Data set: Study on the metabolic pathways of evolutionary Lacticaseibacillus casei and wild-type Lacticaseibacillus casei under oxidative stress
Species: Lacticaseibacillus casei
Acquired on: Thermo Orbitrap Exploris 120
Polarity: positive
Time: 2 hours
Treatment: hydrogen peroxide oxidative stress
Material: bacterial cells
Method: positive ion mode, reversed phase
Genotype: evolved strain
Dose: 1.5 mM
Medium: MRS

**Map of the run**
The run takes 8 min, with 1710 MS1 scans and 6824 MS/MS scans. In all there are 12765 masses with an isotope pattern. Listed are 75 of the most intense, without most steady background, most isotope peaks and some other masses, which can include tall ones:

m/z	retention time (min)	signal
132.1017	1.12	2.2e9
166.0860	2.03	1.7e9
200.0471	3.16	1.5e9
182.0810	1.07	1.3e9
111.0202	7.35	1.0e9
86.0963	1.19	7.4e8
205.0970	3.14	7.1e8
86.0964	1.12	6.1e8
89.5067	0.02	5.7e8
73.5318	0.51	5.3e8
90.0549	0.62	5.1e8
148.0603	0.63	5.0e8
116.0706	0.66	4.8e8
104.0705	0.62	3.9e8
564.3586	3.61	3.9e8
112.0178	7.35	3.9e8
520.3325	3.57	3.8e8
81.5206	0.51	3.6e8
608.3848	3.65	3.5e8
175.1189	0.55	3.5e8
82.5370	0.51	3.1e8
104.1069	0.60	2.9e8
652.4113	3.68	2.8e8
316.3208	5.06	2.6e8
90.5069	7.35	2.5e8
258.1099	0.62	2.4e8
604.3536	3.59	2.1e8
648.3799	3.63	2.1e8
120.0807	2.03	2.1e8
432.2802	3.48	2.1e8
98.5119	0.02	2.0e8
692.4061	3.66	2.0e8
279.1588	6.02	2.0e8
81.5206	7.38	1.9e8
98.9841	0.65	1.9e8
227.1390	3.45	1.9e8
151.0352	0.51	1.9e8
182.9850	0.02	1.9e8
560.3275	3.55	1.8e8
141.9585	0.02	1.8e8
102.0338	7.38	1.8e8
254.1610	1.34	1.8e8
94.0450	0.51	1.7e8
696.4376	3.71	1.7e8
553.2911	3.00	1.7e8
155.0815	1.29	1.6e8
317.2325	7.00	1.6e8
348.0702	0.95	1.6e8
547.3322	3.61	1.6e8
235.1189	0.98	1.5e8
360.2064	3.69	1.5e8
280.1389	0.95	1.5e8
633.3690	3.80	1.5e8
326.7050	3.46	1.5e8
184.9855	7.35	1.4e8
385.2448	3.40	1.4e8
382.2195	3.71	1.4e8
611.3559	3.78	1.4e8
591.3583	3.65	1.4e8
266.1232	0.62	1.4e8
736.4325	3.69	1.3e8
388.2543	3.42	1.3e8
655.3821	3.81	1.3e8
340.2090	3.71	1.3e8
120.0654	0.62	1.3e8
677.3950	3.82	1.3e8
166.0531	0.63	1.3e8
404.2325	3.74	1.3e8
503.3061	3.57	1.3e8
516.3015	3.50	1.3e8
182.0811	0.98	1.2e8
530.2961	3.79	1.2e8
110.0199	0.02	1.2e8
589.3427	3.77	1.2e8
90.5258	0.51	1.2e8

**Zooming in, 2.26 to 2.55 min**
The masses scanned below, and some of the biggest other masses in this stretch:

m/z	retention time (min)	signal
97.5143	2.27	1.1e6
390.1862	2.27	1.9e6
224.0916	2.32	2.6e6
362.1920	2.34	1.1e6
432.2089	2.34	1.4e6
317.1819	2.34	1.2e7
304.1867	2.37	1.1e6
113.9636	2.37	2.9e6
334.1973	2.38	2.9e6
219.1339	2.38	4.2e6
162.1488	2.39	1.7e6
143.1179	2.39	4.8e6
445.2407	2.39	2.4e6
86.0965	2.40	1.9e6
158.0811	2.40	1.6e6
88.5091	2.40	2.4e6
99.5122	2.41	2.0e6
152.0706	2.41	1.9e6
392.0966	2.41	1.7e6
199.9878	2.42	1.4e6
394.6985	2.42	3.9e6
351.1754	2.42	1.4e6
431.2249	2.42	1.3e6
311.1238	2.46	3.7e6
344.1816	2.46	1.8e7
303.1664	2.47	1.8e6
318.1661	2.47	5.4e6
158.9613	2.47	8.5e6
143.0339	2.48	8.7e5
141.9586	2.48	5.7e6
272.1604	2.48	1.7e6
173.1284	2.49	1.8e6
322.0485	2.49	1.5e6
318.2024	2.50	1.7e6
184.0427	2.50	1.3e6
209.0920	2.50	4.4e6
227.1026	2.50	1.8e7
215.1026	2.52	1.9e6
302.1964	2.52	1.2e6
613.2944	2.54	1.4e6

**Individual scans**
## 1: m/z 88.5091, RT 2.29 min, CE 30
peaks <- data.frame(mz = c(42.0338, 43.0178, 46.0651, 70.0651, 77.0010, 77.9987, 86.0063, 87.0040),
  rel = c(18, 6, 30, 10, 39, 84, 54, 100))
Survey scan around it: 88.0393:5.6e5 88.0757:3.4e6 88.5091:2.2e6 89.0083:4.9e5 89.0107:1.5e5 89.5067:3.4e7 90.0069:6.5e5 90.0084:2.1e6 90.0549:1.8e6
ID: Unknown. The spectrum may be mixed.

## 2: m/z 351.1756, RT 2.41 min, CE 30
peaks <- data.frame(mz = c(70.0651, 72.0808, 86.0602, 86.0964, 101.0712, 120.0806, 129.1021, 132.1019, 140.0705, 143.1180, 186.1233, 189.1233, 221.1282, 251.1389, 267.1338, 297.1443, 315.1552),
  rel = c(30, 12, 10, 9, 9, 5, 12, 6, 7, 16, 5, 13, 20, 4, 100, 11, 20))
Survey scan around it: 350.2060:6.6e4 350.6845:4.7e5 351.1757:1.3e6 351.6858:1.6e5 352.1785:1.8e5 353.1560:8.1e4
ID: Ion C14H27N2O8+, likely [M+H]+ of C14H26N2O8; structure open.
Peaks: m/z 315.1552 C14H23N2O6+ (loss of 2 H2O) | m/z 297.1443 C14H21N2O5+ (loss of 3 H2O) | m/z 267.1338 C13H19N2O4+ | m/z 251.1389 C13H19N2O3+ | m/z 221.1282 C12H17N2O2+ | m/z 189.1233 C8H17N2O3+ (loss of C6H10O5) | m/z 143.1180 C7H15N2O+ | m/z 140.0705 C7H10NO2+ | m/z 132.1019 C6H14NO2+ | m/z 129.1021 C6H13N2O+ | m/z 120.0806 C8H10N+ | m/z 101.0712 C4H9N2O+ | m/z 86.0964 C5H12N+ | m/z 86.0602 C4H8NO+ | m/z 72.0808 C4H10N+ | m/z 70.0651 C4H8N+

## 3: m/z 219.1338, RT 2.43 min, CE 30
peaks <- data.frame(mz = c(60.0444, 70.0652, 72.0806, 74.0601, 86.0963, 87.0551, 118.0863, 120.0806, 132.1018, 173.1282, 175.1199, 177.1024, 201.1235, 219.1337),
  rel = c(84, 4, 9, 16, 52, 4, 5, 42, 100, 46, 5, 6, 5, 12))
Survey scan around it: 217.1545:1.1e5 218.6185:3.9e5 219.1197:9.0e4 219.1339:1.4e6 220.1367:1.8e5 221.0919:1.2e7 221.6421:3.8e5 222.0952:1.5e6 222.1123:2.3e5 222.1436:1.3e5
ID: Ion C9H19N2O4+, likely [M+H]+ of C9H18N2O4; structure open.
Peaks: m/z 219.1337 C9H19N2O4+ (precursor) | m/z 201.1235 C9H17N2O3+ (loss of H2O) | m/z 173.1282 C8H17N2O2+ (loss of CH2O2) | m/z 132.1018 C6H14NO2+ (loss of C3H5NO2) | m/z 120.0806 C8H10N+ | m/z 118.0863 C5H12NO2+ (loss of C4H7NO2) | m/z 87.0551 C3H7N2O+ (loss of C6H12O3) | m/z 86.0963 C5H12N+ (loss of C4H7NO4) | m/z 74.0601 C3H8NO+ (loss of C6H11NO3) | m/z 72.0806 C4H10N+ (loss of C5H9NO4) | m/z 70.0652 C4H8N+ (loss of C5H11NO4) | m/z 60.0444 C2H6NO+ (loss of C7H13NO3)

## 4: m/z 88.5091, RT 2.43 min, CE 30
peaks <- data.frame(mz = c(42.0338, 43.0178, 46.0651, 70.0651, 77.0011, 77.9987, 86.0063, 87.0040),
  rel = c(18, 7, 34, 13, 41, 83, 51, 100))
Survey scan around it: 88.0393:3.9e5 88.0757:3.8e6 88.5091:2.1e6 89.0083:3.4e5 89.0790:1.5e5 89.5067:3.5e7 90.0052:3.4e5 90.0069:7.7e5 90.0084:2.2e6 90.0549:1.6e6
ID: Unknown. The spectrum may be mixed.

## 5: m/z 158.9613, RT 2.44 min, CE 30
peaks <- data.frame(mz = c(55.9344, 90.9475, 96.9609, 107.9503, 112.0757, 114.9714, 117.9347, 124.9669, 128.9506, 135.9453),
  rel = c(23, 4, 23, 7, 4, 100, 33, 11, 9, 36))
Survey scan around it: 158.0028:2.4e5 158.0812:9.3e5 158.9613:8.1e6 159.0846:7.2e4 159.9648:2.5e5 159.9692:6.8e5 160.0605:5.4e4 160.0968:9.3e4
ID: Likely salt cluster ion.

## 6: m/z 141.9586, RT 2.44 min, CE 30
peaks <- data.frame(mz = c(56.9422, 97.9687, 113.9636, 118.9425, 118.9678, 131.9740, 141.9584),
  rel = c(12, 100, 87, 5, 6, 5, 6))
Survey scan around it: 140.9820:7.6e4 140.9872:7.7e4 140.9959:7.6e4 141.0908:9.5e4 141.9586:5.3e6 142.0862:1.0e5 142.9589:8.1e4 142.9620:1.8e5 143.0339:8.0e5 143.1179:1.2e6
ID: Likely inorganic or metal-containing ion.

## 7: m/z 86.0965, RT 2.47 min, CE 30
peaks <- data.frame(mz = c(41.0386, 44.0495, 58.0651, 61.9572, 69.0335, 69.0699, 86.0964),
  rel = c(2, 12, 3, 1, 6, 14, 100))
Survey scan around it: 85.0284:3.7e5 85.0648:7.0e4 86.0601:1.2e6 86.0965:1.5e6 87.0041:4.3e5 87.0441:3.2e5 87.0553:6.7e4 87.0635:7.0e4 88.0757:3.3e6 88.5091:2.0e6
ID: Ion C5H12N+, likely [M+H]+ of C5H11N; structure open.
Peaks: m/z 86.0964 C5H12N+ (precursor) | m/z 69.0699 C5H9+ (loss of NH3) | m/z 58.0651 C3H8N+ (loss of C2H4) | m/z 44.0495 C2H6N+ (loss of C3H6) | m/z 41.0386 C3H5+ (loss of C2H7N)
Candidates for C5H11N [M+H]+, with the chance of each: 3-methylbutan-1-imine, CC(C)CC=N (0.04) | Piperidine, C1CCNCC1 (0.04) | 2-Methylpyrrolidine, CC1CCCN1 (0.04) | other (0.88)

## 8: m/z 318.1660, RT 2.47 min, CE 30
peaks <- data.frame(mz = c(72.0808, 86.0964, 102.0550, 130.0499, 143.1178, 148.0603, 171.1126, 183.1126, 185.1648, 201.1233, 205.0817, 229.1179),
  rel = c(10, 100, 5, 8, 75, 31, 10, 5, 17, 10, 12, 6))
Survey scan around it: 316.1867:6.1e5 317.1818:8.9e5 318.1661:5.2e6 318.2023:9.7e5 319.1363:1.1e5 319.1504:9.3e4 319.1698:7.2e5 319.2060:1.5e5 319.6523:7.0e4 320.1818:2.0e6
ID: [M+H]+ of C13H23N3O6; a weak lead is Leu-Gly-Glu, CC(C)CC(N)C(=O)NCC(=O)NC(CCC(=O)O)C(=O)O or something close to it.
Peaks: m/z 229.1179 C10H17N2O4+ (loss of C3H7NO2) | m/z 205.0817 C7H13N2O5+ (loss of C6H11NO) | m/z 201.1233 C9H17N2O3+ (loss of C4H7NO3) | m/z 185.1648 C10H21N2O+ (loss of C3H3NO5) | m/z 183.1126 C9H15N2O2+ (loss of C4H9NO4) | m/z 171.1126 C8H15N2O2+ (loss of C5H9NO4) | m/z 148.0603 C5H10NO4+ (loss of C8H14N2O2) | m/z 143.1178 C7H15N2O+ (loss of C6H9NO5) | m/z 130.0499 C5H8NO3+ (loss of C8H16N2O3) | m/z 102.0550 C4H8NO2+ | m/z 86.0964 C5H12N+ | m/z 72.0808 C4H10N+

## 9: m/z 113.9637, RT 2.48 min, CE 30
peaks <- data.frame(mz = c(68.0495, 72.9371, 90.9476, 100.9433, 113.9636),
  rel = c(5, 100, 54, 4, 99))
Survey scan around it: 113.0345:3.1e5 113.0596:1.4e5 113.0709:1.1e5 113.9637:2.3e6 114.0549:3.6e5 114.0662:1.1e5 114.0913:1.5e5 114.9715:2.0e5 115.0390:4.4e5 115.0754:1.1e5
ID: Probably not a sample metabolite as such: iron adduct ion, FeC2H4NO+.

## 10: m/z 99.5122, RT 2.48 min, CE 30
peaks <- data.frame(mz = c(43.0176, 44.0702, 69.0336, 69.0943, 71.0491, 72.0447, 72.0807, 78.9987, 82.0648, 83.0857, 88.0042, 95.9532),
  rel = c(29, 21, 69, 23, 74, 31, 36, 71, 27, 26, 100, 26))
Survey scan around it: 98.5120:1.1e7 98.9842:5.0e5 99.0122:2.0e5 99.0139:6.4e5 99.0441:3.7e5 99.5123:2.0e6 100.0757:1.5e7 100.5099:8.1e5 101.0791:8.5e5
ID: Unassigned. The spectrum may be mixed.

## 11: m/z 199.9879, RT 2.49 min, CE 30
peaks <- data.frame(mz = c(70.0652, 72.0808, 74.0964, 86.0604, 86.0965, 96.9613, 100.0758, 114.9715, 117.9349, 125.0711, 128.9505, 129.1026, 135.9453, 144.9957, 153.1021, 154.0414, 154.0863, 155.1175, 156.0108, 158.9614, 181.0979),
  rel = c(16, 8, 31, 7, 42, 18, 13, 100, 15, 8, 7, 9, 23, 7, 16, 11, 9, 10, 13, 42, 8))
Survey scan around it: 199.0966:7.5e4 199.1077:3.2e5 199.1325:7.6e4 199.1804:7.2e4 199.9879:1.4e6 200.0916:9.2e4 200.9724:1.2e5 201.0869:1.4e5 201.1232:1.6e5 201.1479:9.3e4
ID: Likely metal adduct ion.

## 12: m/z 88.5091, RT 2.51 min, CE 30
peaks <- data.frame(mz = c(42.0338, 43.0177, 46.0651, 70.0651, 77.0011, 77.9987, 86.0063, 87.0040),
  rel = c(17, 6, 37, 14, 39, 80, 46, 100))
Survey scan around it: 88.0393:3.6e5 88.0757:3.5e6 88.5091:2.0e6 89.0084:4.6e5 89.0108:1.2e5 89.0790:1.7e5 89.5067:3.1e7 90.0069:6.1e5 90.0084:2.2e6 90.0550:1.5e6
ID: Unassigned. The spectrum may be mixed.

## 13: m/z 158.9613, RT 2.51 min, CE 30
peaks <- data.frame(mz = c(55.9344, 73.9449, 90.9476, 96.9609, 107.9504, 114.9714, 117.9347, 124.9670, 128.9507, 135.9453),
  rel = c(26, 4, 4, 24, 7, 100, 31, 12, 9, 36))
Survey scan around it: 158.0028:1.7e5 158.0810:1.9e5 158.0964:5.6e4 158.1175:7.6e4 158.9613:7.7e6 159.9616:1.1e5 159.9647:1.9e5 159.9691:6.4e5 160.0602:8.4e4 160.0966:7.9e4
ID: Likely salt cluster ion.

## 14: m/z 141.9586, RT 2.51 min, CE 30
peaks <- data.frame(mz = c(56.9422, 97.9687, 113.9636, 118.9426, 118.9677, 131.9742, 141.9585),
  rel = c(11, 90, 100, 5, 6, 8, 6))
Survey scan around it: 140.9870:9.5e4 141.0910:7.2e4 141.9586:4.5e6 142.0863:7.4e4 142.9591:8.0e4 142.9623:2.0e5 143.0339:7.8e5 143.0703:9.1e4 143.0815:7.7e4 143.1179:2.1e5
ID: Likely inorganic or metal-containing ion.

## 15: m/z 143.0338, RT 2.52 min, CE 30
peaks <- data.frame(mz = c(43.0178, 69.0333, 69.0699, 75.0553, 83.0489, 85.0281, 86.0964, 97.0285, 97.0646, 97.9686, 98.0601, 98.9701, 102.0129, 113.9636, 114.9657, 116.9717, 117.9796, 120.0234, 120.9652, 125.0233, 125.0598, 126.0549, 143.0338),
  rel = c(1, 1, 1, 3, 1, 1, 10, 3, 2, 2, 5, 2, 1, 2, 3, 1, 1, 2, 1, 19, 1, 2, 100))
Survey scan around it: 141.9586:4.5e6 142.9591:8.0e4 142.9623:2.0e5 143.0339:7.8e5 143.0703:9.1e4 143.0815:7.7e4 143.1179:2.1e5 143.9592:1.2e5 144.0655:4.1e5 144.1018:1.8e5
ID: Neutral losses: H2O to 125.0233, CH2O2 to 97.0285. Fragments with one fitting formula: 125.0233 C6H5O3+, 97.0285 C5H5O2+, 83.0489 C5H7O+, 69.0333 C4H5O+.

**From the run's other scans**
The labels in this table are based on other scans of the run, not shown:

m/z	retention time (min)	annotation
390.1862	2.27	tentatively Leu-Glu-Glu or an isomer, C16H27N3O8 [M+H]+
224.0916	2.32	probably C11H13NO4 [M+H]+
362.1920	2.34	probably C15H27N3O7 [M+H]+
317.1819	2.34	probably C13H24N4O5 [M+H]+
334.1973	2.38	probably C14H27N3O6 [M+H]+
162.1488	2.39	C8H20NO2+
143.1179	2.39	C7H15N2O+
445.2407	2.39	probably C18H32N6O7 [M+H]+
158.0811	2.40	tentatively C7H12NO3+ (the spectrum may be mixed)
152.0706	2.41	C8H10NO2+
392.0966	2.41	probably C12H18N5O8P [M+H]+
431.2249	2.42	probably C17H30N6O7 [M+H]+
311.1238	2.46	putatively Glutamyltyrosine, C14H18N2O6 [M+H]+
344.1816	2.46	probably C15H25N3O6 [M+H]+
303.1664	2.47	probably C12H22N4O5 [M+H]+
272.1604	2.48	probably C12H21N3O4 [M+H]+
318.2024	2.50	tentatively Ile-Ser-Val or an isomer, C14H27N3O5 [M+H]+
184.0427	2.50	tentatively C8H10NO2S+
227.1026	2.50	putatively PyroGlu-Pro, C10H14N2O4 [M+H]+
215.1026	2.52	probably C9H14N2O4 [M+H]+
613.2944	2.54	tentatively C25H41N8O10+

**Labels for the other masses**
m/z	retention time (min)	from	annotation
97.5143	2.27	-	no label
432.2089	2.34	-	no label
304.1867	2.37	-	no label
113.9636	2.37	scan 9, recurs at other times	probably an iron adduct ion (perhaps background, or a peak's tail)
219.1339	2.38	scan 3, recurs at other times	probably C9H18N2O4 [M+H]+ (perhaps background, or a peak's tail)
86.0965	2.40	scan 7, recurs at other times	probably C5H11N [M+H]+ (perhaps background, or a peak's tail)
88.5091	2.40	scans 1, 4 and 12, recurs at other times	no label (perhaps background, or a peak's tail)
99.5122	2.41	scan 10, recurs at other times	no label (perhaps background, or a peak's tail)
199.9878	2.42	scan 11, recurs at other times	probably a metal adduct ion (perhaps background, or a peak's tail)
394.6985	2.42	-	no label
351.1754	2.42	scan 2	probably C14H26N2O8 [M+H]+
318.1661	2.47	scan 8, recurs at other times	tentatively Leu-Gly-Glu or an isomer, C13H23N3O6 [M+H]+ (perhaps background, or a peak's tail)
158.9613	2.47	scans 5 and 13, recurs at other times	probably a salt cluster ion (perhaps background, or a peak's tail)
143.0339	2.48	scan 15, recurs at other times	no label (perhaps background, or a peak's tail)
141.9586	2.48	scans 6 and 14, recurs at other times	probably an inorganic or metal-containing ion (perhaps background, or a peak's tail)
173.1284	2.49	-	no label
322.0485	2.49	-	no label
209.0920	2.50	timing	probably [M+H-H2O]+ of the molecule that gives 227.1026 (putatively PyroGlu-Pro)
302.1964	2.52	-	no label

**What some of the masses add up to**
- At 2.50 min, 2 masses probably come from one molecule, putatively PyroGlu-Pro (C10H14N2O4): 227.1026 [M+H]+ and 209.0920 [M+H-H2O]+.